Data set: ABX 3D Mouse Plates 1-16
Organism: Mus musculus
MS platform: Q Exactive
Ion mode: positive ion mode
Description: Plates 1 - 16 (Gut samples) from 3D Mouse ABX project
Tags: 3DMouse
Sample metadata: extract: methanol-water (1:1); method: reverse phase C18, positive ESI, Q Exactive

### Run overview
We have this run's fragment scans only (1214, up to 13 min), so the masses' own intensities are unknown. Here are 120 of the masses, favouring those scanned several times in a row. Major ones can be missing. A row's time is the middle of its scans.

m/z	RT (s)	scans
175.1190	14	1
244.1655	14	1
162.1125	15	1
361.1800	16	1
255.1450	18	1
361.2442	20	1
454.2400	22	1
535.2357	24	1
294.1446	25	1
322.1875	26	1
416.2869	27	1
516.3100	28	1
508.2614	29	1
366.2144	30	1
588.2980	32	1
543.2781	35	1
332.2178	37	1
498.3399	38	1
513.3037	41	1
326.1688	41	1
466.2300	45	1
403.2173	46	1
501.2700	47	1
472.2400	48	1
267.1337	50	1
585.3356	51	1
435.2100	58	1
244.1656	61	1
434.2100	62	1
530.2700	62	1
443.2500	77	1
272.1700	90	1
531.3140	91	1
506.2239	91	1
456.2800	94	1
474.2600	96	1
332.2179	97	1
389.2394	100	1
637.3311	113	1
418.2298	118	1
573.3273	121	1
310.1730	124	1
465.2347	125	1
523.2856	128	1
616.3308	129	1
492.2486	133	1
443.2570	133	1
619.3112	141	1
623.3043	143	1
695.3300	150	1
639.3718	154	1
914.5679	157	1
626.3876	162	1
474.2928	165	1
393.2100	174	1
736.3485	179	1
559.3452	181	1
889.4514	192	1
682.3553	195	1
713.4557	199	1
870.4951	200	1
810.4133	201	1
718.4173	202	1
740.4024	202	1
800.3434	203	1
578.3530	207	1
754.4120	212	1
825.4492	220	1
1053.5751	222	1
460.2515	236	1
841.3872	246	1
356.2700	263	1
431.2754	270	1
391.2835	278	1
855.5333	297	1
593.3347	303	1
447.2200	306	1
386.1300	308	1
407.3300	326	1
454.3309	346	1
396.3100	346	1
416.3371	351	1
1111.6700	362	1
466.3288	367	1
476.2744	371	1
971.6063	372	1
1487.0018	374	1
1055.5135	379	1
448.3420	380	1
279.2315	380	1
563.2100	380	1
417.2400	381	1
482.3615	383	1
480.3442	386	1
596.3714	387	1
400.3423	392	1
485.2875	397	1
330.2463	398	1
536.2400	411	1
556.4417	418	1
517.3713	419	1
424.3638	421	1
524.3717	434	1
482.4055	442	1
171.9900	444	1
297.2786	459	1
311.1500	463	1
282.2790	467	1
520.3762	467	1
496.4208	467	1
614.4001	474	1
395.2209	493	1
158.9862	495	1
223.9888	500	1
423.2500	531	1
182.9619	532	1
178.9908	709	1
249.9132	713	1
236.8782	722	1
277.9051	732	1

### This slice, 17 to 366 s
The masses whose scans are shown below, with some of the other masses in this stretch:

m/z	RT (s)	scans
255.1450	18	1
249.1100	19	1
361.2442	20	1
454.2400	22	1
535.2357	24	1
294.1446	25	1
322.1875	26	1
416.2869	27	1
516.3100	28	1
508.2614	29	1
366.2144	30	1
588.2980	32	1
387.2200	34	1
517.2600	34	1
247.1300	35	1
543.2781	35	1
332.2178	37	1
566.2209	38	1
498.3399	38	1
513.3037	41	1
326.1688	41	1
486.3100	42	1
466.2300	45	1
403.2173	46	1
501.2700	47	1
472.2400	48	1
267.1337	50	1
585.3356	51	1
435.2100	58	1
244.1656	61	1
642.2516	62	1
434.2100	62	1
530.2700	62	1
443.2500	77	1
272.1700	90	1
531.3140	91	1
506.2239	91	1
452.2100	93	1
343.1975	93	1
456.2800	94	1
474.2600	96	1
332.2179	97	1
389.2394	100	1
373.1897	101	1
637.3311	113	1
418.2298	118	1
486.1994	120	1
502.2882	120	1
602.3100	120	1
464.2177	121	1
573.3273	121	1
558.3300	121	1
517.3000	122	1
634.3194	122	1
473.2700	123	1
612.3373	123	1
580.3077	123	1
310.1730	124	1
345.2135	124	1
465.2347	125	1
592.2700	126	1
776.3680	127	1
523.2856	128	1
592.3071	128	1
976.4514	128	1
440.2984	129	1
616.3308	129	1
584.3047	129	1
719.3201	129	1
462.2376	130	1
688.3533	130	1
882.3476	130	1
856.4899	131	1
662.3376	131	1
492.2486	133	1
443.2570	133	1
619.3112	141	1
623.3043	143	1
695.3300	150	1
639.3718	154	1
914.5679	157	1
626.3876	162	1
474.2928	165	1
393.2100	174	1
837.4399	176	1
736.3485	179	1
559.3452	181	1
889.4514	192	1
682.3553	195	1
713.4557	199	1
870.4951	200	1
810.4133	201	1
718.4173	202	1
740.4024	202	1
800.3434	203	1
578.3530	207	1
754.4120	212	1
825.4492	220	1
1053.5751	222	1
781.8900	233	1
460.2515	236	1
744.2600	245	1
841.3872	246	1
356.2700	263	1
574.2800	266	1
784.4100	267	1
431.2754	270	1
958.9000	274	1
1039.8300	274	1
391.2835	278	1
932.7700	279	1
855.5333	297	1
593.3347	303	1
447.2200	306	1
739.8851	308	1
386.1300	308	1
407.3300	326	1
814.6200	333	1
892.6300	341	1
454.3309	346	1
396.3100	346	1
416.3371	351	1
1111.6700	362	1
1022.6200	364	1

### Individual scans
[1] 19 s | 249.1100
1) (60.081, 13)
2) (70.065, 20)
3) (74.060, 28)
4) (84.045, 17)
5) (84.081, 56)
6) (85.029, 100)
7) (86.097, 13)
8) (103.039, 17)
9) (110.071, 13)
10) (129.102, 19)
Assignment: By mass alone: 103.039 C4H7O3+, 85.029 C4H5O2+, 84.081 C5H10N+, 74.060 C3H8NO+, 70.065 C4H8N+. Commonly read as 85.029 (the acylcarnitine marker), 84.081 (lysine or pipecolate immonium), 70.065 (proline immonium), though other structures fit.

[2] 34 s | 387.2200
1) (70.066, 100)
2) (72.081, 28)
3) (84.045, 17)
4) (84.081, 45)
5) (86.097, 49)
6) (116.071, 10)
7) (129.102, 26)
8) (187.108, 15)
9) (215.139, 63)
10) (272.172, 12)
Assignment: By mass alone: 86.097 C5H12N+, 84.081 C5H10N+, 84.045 C4H6NO+, 72.081 C4H10N+, 70.066 C4H8N+. Commonly read as 86.097 (leucine or isoleucine immonium), 84.081 (lysine or pipecolate immonium), 84.045 (glutamate or glutamine fragment), though other structures fit.

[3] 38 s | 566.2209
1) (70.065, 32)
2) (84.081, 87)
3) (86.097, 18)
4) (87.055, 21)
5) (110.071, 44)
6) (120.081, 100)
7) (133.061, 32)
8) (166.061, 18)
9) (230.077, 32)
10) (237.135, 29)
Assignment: By mass alone: 120.081 C8H10N+, 110.071 C5H8N3+, 87.055 C3H7N2O+, 84.081 C5H10N+, 70.065 C4H8N+. Commonly read as 120.081 (phenylalanine immonium), 110.071 (histidine immonium), 84.081 (lysine or pipecolate immonium), though other structures fit.

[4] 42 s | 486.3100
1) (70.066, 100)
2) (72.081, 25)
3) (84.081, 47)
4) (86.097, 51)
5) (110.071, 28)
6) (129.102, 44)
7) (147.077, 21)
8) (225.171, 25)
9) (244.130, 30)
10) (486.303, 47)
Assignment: By mass alone: 110.071 C5H8N3+, 86.097 C5H12N+, 84.081 C5H10N+, 72.081 C4H10N+, 70.066 C4H8N+. Commonly read as 110.071 (histidine immonium), 86.097 (leucine or isoleucine immonium), 84.081 (lysine or pipecolate immonium), though other structures fit.

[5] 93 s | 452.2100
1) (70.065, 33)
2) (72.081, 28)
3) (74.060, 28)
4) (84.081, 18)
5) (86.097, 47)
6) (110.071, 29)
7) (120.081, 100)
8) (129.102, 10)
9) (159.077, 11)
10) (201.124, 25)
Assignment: By mass alone: 120.081 C8H10N+, 110.071 C5H8N3+, 86.097 C5H12N+, 72.081 C4H10N+, 70.065 C4H8N+. Commonly read as 120.081 (phenylalanine immonium), 110.071 (histidine immonium), 86.097 (leucine or isoleucine immonium), though other structures fit.

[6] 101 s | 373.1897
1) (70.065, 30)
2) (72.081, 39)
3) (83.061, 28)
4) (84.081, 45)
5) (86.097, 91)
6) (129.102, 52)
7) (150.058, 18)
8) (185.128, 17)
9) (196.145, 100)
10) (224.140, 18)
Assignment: By mass alone: 86.097 C5H12N+, 84.081 C5H10N+, 83.061 C4H7N2+, 72.081 C4H10N+, 70.065 C4H8N+. Commonly read as 86.097 (leucine or isoleucine immonium), 84.081 (lysine or pipecolate immonium), 70.065 (proline immonium), though other structures fit.

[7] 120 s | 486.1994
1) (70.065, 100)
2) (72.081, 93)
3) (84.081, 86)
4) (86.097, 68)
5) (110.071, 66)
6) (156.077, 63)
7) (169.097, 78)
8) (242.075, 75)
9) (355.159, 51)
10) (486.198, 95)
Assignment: Ion C18H33N5NaO7S+, likely [M+Na]+ of C18H33N5O7S; structure open. This ion alone may not settle the call. (p = 0.79)

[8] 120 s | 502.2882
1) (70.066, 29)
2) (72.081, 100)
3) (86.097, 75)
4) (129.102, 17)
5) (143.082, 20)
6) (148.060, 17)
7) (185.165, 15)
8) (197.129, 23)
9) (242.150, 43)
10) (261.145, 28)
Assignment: Best ion formula, uncertain: C22H40N5O8+. (p = 0.66)

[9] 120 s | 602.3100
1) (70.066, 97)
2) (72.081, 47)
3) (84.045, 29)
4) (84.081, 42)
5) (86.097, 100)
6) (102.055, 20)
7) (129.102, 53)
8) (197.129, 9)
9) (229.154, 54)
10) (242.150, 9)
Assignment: Best ion formula, uncertain: C28H48N3O9S+. This spectrum alone may not be enough to confirm it. (p = 0.58)

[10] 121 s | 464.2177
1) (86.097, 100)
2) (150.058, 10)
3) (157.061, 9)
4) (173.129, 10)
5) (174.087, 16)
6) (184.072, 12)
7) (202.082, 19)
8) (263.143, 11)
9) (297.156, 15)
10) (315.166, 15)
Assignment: Comes out with scan 7, and together they fit one molecule, C18H33N5O7S, as [M+Na]+ there and [M+H]+ here. So this ion is probably C18H34N5O7S+.
Candidates for C18H33N5O7S [M+H]+, with the chance of each: CCC(C)C(NC(=O)C(CO)NC(=O)C(N)CC(N)=O)C(=O)NC(CCSC)C(=O)O (in silico), p=10% | CSCCC(NC(=O)C(CC(C)C)NC(=O)C(CO)NC(=O)C(N)CC(N)=O)C(=O)O (in silico), p=6% | other, p=84%

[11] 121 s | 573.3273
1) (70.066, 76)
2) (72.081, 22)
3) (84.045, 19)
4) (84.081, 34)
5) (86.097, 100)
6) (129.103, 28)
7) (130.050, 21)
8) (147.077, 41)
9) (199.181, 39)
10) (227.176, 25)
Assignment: Ion C25H45N6O9+, likely [M+H]+ of C25H44N6O9; structure open. (p = 0.79)

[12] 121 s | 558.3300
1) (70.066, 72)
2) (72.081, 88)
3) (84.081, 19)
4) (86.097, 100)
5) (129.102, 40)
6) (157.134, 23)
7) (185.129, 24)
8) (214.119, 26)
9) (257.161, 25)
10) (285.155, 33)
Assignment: By mass alone: 157.134 C8H17N2O+, 86.097 C5H12N+, 84.081 C5H10N+, 72.081 C4H10N+, 70.066 C4H8N+. Commonly read as 86.097 (leucine or isoleucine immonium), 84.081 (lysine or pipecolate immonium), 70.066 (proline immonium), though other structures fit.

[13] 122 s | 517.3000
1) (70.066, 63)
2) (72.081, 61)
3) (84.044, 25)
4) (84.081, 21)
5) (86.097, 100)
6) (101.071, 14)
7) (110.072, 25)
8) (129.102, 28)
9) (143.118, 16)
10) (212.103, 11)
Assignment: Best ion formula, uncertain: C22H41N6O8+. This scan alone may not settle the call. (p = 0.67)

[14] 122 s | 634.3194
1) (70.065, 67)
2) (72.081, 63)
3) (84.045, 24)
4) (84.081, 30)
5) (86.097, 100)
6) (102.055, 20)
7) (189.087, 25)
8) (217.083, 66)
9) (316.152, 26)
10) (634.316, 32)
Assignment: Ion C29H44N7O9+, likely [M+H]+ of C29H43N7O9; structure open. This scan alone may not settle the call. (p = 0.80).
Candidates for C29H43N7O9 [M+H]+, with the chance of each: CC(NC(=O)C(C)NC(=O)C1CCCN1C(=O)C(CC(N)=O)NC(=O)C(N)C(C)C)C(=O)NC(Cc1ccc(O)cc1)C(=O)O (in silico), p=12% | other, p=88%

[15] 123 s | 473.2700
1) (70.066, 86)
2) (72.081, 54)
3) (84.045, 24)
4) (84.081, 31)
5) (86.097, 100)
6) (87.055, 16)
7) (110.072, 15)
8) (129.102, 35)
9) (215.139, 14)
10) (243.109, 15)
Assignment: Best ion formula, uncertain: C20H37N6O7+. This scan alone may not settle the call. (p = 0.83)

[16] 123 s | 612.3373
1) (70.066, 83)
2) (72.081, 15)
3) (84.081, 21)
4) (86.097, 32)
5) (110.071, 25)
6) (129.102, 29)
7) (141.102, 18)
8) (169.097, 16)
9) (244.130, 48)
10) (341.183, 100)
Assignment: Best ion formula, uncertain: C27H46N7O9+. (p = 0.85) Likely class: Polypeptides.

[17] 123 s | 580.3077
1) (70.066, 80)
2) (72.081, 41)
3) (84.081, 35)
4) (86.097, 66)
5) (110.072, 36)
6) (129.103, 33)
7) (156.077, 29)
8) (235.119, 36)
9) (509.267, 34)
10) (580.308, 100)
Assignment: Best ion formula, uncertain: C26H42N7O8+. This ion alone may not settle the call. (p = 0.61)

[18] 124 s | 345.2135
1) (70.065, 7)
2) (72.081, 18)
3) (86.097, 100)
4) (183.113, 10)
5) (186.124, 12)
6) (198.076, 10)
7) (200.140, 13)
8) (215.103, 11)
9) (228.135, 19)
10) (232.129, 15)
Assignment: Assigned ions: 232.129 C9H18N3O4+, 228.135 C10H18N3O3+, 86.097 C5H12N+, 72.081 C4H10N+. Tentatively Ile-Asn-Val, CCC(C)C(N)C(=O)NC(CC(N)=O)C(=O)NC(C(=O)O)C(C)C or a related isomer (C15H28N4O5, [M+H]+). (p = 0.52). Likely class: Polypeptides.
Candidates for C15H28N4O5 [M+H]+, with the chance of each: Ile-Asn-Val, CCC(C)C(N)C(=O)NC(CC(N)=O)C(=O)NC(C(=O)O)C(C)C, p=38% | Leu-Asn-Val, CC(C)CC(N)C(=O)NC(CC(N)=O)C(=O)NC(C(=O)O)C(C)C, p=7% | other, p=55%

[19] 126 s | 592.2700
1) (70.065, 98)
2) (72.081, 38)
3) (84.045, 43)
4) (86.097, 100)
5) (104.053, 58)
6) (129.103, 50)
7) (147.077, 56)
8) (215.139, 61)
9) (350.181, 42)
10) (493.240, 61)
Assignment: Best ion formula, uncertain: C26H38N7O9+. This ion alone may not settle the call. (p = 0.73)

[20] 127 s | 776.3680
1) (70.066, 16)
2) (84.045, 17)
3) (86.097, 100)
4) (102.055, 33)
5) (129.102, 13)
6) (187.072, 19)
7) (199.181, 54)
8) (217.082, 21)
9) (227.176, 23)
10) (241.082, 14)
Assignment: By mass alone: 102.055 C4H8NO2+, 86.097 C5H12N+, 84.045 C4H6NO+, 70.066 C4H8N+. Commonly read as 86.097 (leucine or isoleucine immonium), 84.045 (glutamate or glutamine fragment), 70.066 (proline immonium), though other structures fit.

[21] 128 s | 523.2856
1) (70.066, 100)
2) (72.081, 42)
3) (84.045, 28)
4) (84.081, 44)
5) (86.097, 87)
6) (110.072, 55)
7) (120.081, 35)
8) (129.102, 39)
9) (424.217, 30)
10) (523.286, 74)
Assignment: Ion C22H40N6NaO7+, likely [M+Na]+ of C22H40N6O7; structure open. This ion alone may not settle the call. (p = 0.87)

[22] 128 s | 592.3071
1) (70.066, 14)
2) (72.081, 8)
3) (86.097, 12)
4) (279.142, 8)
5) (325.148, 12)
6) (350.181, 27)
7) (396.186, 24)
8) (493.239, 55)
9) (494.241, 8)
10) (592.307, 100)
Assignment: Fragments: 86.097 C5H12N+, 72.081 C4H10N+, 70.066 C4H8N+. Best ion formula, uncertain: C25H43N7NaO8+. (p = 0.59)

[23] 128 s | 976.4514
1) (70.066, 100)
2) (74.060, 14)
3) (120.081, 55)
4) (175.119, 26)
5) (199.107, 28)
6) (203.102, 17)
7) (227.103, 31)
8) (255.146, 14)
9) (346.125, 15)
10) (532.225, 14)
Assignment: Tentatively CC(N)C(=O)NCC(=O)NC(Cc1ccccc1)C(=O)NC(C)C(=O)NCC(=O)NC(CC(=O)O)C(=O)NC(CC(=O)O)C(=O)NC(C)C(=O)N1CCCC1C(=O)NC(CCCN=C(N)N)C(=O)O or a related isomer (C41H61N13O15, [M+H]+). This scan alone may not settle the call. (p = 0.50).
Candidates for C41H61N13O15 [M+H]+, with the chance of each: CC(N)C(=O)NCC(=O)NC(Cc1ccccc1)C(=O)NC(C)C(=O)NCC(=O)NC(CC(=O)O)C(=O)NC(CC(=O)O)C(=O)NC(C)C(=O)N1CCCC1C(=O)NC(CCCN=C(N)N)C(=O)O, p=21% | other, p=79%

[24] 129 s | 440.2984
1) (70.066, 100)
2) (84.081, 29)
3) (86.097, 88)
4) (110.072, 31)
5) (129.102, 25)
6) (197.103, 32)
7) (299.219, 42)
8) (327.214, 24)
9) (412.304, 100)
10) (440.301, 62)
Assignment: Best ion formula, uncertain: C20H38N7O4+. This ion alone may not settle the call. (p = 0.70)

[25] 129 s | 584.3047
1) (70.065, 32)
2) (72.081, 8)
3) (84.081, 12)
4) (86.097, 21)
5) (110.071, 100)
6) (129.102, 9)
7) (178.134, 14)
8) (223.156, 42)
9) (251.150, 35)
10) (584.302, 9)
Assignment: Best ion formula, uncertain: C25H42N7O9+. (p = 0.65)

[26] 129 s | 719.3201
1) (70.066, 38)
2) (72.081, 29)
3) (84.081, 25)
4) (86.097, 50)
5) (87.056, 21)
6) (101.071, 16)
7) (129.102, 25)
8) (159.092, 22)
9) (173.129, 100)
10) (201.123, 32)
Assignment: Best ion formula, uncertain: C28H47N8O14+. (p = 0.69)

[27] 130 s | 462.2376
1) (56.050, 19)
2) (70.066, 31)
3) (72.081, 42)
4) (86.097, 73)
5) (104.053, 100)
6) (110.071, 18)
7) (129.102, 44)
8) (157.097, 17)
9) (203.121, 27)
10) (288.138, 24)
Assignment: Best ion formula, uncertain: C19H36N5O6S+. (p = 0.53)

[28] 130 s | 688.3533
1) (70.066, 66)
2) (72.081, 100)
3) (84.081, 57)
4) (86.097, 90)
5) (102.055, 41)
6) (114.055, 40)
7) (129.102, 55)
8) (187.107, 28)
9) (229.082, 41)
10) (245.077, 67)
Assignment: Fragments: 245.077 C9H13N2O6+, 229.082 C9H13N2O5+, 86.097 C5H12N+, 84.081 C5H10N+, 72.081 C4H10N+, 70.066 C4H8N+. Best ion formula, uncertain: C29H50N7O12+. (p = 0.62)

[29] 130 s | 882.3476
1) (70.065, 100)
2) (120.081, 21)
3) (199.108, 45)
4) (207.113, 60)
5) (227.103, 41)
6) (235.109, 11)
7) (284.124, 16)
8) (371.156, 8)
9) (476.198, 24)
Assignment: By mass alone: 120.081 C8H10N+, 70.065 C4H8N+. Commonly read as 120.081 (phenylalanine immonium), 70.065 (proline immonium), though other structures fit.

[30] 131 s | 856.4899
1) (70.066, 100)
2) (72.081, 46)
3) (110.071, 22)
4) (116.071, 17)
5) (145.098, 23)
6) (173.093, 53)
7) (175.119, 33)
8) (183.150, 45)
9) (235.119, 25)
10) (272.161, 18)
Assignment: Assigned ions: 183.150 C10H19N2O+, 173.093 C7H13N2O3+, 72.081 C4H10N+, 70.066 C4H8N+. Best ion formula, uncertain: C37H66N11O12+. (p = 0.74)

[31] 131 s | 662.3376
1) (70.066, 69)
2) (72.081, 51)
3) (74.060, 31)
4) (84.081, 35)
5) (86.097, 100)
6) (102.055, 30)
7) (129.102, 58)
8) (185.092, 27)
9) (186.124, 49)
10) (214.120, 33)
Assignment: Ion C27H48N7O12+, likely [M+H]+ of C27H47N7O12; structure open. This scan alone may not settle the call. (p = 0.77).
Candidates for C27H47N7O12 [M+H]+, with the chance of each: CC(C)C(NC(=O)C(CCC(=O)O)NC(=O)C(NC(=O)C(NC(=O)C(NC(=O)C(N)CC(N)=O)C(C)C)C(C)O)C(C)O)C(=O)O (in silico), p=14% | other, p=86%

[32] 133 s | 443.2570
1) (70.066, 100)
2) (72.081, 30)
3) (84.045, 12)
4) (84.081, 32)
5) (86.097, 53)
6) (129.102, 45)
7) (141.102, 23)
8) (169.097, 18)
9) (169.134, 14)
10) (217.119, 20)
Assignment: Candidate ion formulas, none certain: C22H39N2O5S+ 0.27. By mass alone: 141.102 C7H13N2O+, 86.097 C5H12N+, 84.081 C5H10N+, 72.081 C4H10N+, 70.066 C4H8N+. Commonly read as 86.097 (leucine or isoleucine immonium), 84.081 (lysine or pipecolate immonium), 70.066 (proline immonium), though other structures fit.

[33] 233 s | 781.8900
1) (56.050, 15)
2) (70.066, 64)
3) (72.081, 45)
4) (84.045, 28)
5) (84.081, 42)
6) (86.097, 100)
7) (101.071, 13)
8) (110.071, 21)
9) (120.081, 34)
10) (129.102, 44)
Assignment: By mass alone: 120.081 C8H10N+, 86.097 C5H12N+, 84.081 C5H10N+, 72.081 C4H10N+, 70.066 C4H8N+. Commonly read as 120.081 (phenylalanine immonium), 86.097 (leucine or isoleucine immonium), 84.081 (lysine or pipecolate immonium), though other structures fit.

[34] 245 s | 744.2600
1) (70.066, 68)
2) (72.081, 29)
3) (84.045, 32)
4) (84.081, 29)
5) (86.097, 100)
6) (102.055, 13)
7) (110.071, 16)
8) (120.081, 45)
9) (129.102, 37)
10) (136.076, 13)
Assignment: By mass alone: 120.081 C8H10N+, 86.097 C5H12N+, 84.081 C5H10N+, 84.045 C4H6NO+, 70.066 C4H8N+. Commonly read as 120.081 (phenylalanine immonium), 86.097 (leucine or isoleucine immonium), 84.081 (lysine or pipecolate immonium), though other structures fit.

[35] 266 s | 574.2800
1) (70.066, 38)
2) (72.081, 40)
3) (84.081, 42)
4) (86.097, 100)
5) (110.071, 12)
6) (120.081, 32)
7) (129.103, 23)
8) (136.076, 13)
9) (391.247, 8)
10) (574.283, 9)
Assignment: By mass alone: 120.081 C8H10N+, 86.097 C5H12N+, 84.081 C5H10N+, 72.081 C4H10N+, 70.066 C4H8N+. Commonly read as 120.081 (phenylalanine immonium), 86.097 (leucine or isoleucine immonium), 84.081 (lysine or pipecolate immonium), though other structures fit.

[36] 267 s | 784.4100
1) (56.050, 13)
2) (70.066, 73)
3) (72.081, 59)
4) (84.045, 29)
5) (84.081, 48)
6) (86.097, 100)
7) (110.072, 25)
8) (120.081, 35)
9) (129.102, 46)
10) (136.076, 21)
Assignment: By mass alone: 120.081 C8H10N+, 86.097 C5H12N+, 84.081 C5H10N+, 72.081 C4H10N+, 70.066 C4H8N+. Commonly read as 120.081 (phenylalanine immonium), 86.097 (leucine or isoleucine immonium), 84.081 (lysine or pipecolate immonium), though other structures fit.

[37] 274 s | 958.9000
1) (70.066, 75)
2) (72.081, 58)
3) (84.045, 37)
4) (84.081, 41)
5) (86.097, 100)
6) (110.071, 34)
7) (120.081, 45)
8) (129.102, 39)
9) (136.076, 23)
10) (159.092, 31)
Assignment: By mass alone: 120.081 C8H10N+, 86.097 C5H12N+, 84.081 C5H10N+, 72.081 C4H10N+, 70.066 C4H8N+. Commonly read as 120.081 (phenylalanine immonium), 86.097 (leucine or isoleucine immonium), 84.081 (lysine or pipecolate immonium), though other structures fit.

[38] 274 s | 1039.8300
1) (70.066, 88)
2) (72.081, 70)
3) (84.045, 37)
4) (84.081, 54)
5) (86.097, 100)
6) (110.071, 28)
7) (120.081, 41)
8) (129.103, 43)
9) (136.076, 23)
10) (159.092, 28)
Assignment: By mass alone: 120.081 C8H10N+, 86.097 C5H12N+, 84.081 C5H10N+, 72.081 C4H10N+, 70.066 C4H8N+. Commonly read as 120.081 (phenylalanine immonium), 86.097 (leucine or isoleucine immonium), 84.081 (lysine or pipecolate immonium), though other structures fit.

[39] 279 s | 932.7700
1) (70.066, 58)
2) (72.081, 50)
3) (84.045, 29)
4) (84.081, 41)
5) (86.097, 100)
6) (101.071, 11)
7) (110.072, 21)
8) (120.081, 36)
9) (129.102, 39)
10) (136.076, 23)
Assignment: By mass alone: 120.081 C8H10N+, 86.097 C5H12N+, 84.081 C5H10N+, 72.081 C4H10N+, 70.066 C4H8N+. Commonly read as 120.081 (phenylalanine immonium), 86.097 (leucine or isoleucine immonium), 84.081 (lysine or pipecolate immonium), though other structures fit.

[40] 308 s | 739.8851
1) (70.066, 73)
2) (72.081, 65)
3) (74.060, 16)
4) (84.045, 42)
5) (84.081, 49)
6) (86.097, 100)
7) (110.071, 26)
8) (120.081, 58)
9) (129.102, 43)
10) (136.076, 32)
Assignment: By mass alone: 120.081 C8H10N+, 86.097 C5H12N+, 84.081 C5H10N+, 72.081 C4H10N+, 70.066 C4H8N+. Commonly read as 120.081 (phenylalanine immonium), 86.097 (leucine or isoleucine immonium), 84.081 (lysine or pipecolate immonium), though other structures fit.

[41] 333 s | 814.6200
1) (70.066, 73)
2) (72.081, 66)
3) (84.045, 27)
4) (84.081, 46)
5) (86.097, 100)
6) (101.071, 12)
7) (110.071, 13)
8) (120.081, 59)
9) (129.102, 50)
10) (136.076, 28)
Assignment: By mass alone: 120.081 C8H10N+, 86.097 C5H12N+, 84.081 C5H10N+, 72.081 C4H10N+, 70.066 C4H8N+. Commonly read as 120.081 (phenylalanine immonium), 86.097 (leucine or isoleucine immonium), 84.081 (lysine or pipecolate immonium), though other structures fit.

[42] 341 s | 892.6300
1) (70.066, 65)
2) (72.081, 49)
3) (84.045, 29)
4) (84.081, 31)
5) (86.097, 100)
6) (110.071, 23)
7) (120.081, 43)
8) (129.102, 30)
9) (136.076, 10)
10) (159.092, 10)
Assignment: By mass alone: 120.081 C8H10N+, 86.097 C5H12N+, 84.081 C5H10N+, 72.081 C4H10N+, 70.066 C4H8N+. Commonly read as 120.081 (phenylalanine immonium), 86.097 (leucine or isoleucine immonium), 84.081 (lysine or pipecolate immonium), though other structures fit.

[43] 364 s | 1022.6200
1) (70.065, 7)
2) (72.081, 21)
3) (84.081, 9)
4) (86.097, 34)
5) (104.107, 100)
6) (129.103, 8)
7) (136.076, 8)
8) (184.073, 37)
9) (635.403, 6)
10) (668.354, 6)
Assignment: By mass alone: 104.107 C5H14NO+, 86.097 C5H12N+, 84.081 C5H10N+, 72.081 C4H10N+, 70.065 C4H8N+. Commonly read as 104.107 (choline), though other structures fit.

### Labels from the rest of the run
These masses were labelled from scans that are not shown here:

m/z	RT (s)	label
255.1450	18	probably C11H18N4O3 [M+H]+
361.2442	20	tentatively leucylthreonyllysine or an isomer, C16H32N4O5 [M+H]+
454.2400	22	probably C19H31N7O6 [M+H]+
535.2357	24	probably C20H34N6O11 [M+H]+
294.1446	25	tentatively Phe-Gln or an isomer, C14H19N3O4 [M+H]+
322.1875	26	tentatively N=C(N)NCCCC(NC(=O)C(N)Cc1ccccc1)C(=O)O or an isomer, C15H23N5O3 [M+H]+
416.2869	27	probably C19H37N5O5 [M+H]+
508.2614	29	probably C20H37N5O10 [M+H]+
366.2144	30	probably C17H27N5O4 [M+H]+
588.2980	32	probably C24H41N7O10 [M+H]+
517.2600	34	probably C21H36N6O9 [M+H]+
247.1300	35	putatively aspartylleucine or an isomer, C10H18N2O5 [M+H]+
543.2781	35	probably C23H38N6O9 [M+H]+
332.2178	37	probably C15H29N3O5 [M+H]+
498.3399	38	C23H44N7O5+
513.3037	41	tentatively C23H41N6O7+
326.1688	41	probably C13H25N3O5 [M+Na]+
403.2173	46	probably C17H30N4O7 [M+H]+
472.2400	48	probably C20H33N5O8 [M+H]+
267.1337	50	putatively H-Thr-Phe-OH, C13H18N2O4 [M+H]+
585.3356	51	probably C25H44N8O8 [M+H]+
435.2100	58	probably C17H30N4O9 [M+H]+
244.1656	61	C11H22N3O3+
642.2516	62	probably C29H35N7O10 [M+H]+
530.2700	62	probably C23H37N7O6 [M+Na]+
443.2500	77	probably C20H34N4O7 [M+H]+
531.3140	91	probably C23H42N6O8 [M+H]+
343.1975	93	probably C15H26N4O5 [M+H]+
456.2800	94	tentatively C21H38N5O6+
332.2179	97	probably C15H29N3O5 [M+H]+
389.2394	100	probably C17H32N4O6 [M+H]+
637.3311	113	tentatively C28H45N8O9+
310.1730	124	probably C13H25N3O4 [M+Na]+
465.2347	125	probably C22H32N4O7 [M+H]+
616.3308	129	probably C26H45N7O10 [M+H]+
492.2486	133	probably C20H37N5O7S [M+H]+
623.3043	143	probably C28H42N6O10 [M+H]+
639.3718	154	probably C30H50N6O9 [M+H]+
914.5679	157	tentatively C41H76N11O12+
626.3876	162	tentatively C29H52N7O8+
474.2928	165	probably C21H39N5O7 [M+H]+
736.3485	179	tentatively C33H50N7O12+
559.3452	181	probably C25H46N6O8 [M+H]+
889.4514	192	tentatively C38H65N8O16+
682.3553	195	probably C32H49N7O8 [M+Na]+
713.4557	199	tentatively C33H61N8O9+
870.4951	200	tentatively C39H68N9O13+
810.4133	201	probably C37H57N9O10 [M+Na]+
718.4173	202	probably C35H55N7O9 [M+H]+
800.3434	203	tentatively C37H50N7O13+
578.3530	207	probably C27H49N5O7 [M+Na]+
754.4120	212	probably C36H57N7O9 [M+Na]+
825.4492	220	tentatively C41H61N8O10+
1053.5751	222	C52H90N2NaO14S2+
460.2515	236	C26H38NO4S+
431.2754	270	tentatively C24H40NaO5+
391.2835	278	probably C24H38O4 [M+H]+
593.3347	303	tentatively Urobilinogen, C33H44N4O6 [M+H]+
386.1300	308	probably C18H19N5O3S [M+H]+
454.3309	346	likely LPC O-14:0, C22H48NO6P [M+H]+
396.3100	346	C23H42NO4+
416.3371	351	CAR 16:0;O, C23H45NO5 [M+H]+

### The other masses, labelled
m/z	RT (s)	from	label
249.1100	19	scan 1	unknown
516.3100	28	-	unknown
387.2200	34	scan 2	unknown
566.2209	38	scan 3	unknown
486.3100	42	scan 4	unknown
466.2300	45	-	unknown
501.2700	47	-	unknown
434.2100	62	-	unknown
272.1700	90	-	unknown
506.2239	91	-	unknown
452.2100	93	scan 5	unknown
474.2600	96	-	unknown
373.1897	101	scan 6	unknown
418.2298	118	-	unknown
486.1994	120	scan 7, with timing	probably [M+Na]+ of the molecule that gives 464.2177 (C18H33N5O7S)
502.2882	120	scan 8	tentatively C22H40N5O8+
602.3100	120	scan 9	tentatively C28H48N3O9S+
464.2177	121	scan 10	probably C18H33N5O7S [M+H]+
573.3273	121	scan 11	probably C25H44N6O9 [M+H]+
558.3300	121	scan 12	unknown
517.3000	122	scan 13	tentatively C22H41N6O8+
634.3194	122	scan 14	probably C29H43N7O9 [M+H]+
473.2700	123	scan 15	tentatively C20H37N6O7+
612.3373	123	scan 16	tentatively C27H46N7O9+
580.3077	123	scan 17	tentatively C26H42N7O8+
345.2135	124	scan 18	tentatively Ile-Asn-Val or an isomer, C15H28N4O5 [M+H]+
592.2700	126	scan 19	tentatively C26H38N7O9+
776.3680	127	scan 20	unknown
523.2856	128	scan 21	probably C22H40N6O7 [M+Na]+
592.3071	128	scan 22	tentatively C25H43N7NaO8+
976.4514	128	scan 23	tentatively CC(N)C(=O)NCC(=O)NC(Cc1ccccc1)C(=O)NC(C)C(=O)NCC(=O)NC(CC(=O)O)C(=O)NC(CC(=O)O)C(=O)NC(C)C(=O)N1CCCC1C(=O)NC(CCCN=C(N)N)C(=O)O or an isomer, C41H61N13O15 [M+H]+
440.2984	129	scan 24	tentatively C20H38N7O4+
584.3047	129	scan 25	tentatively C25H42N7O9+
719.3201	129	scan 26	tentatively C28H47N8O14+
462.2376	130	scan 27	tentatively C19H36N5O6S+
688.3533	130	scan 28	tentatively C29H50N7O12+
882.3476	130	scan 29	unknown
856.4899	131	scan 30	tentatively C37H66N11O12+
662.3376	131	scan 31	probably C27H47N7O12 [M+H]+
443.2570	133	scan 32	unknown
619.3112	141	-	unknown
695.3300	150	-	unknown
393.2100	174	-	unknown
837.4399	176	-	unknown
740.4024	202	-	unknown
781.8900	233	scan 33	unknown
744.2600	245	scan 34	unknown
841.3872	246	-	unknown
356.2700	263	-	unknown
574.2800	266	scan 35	unknown
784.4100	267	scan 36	unknown
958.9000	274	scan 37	unknown
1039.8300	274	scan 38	unknown
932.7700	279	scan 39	unknown
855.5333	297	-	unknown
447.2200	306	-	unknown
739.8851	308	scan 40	unknown
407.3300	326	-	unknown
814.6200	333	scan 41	unknown
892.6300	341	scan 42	unknown
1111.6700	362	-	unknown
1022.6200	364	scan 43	unknown

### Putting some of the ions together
- At 121 s, 2 masses probably come from one molecule, C18H33N5O7S: 464.2177 [M+H]+ and 486.1994 [M+Na]+.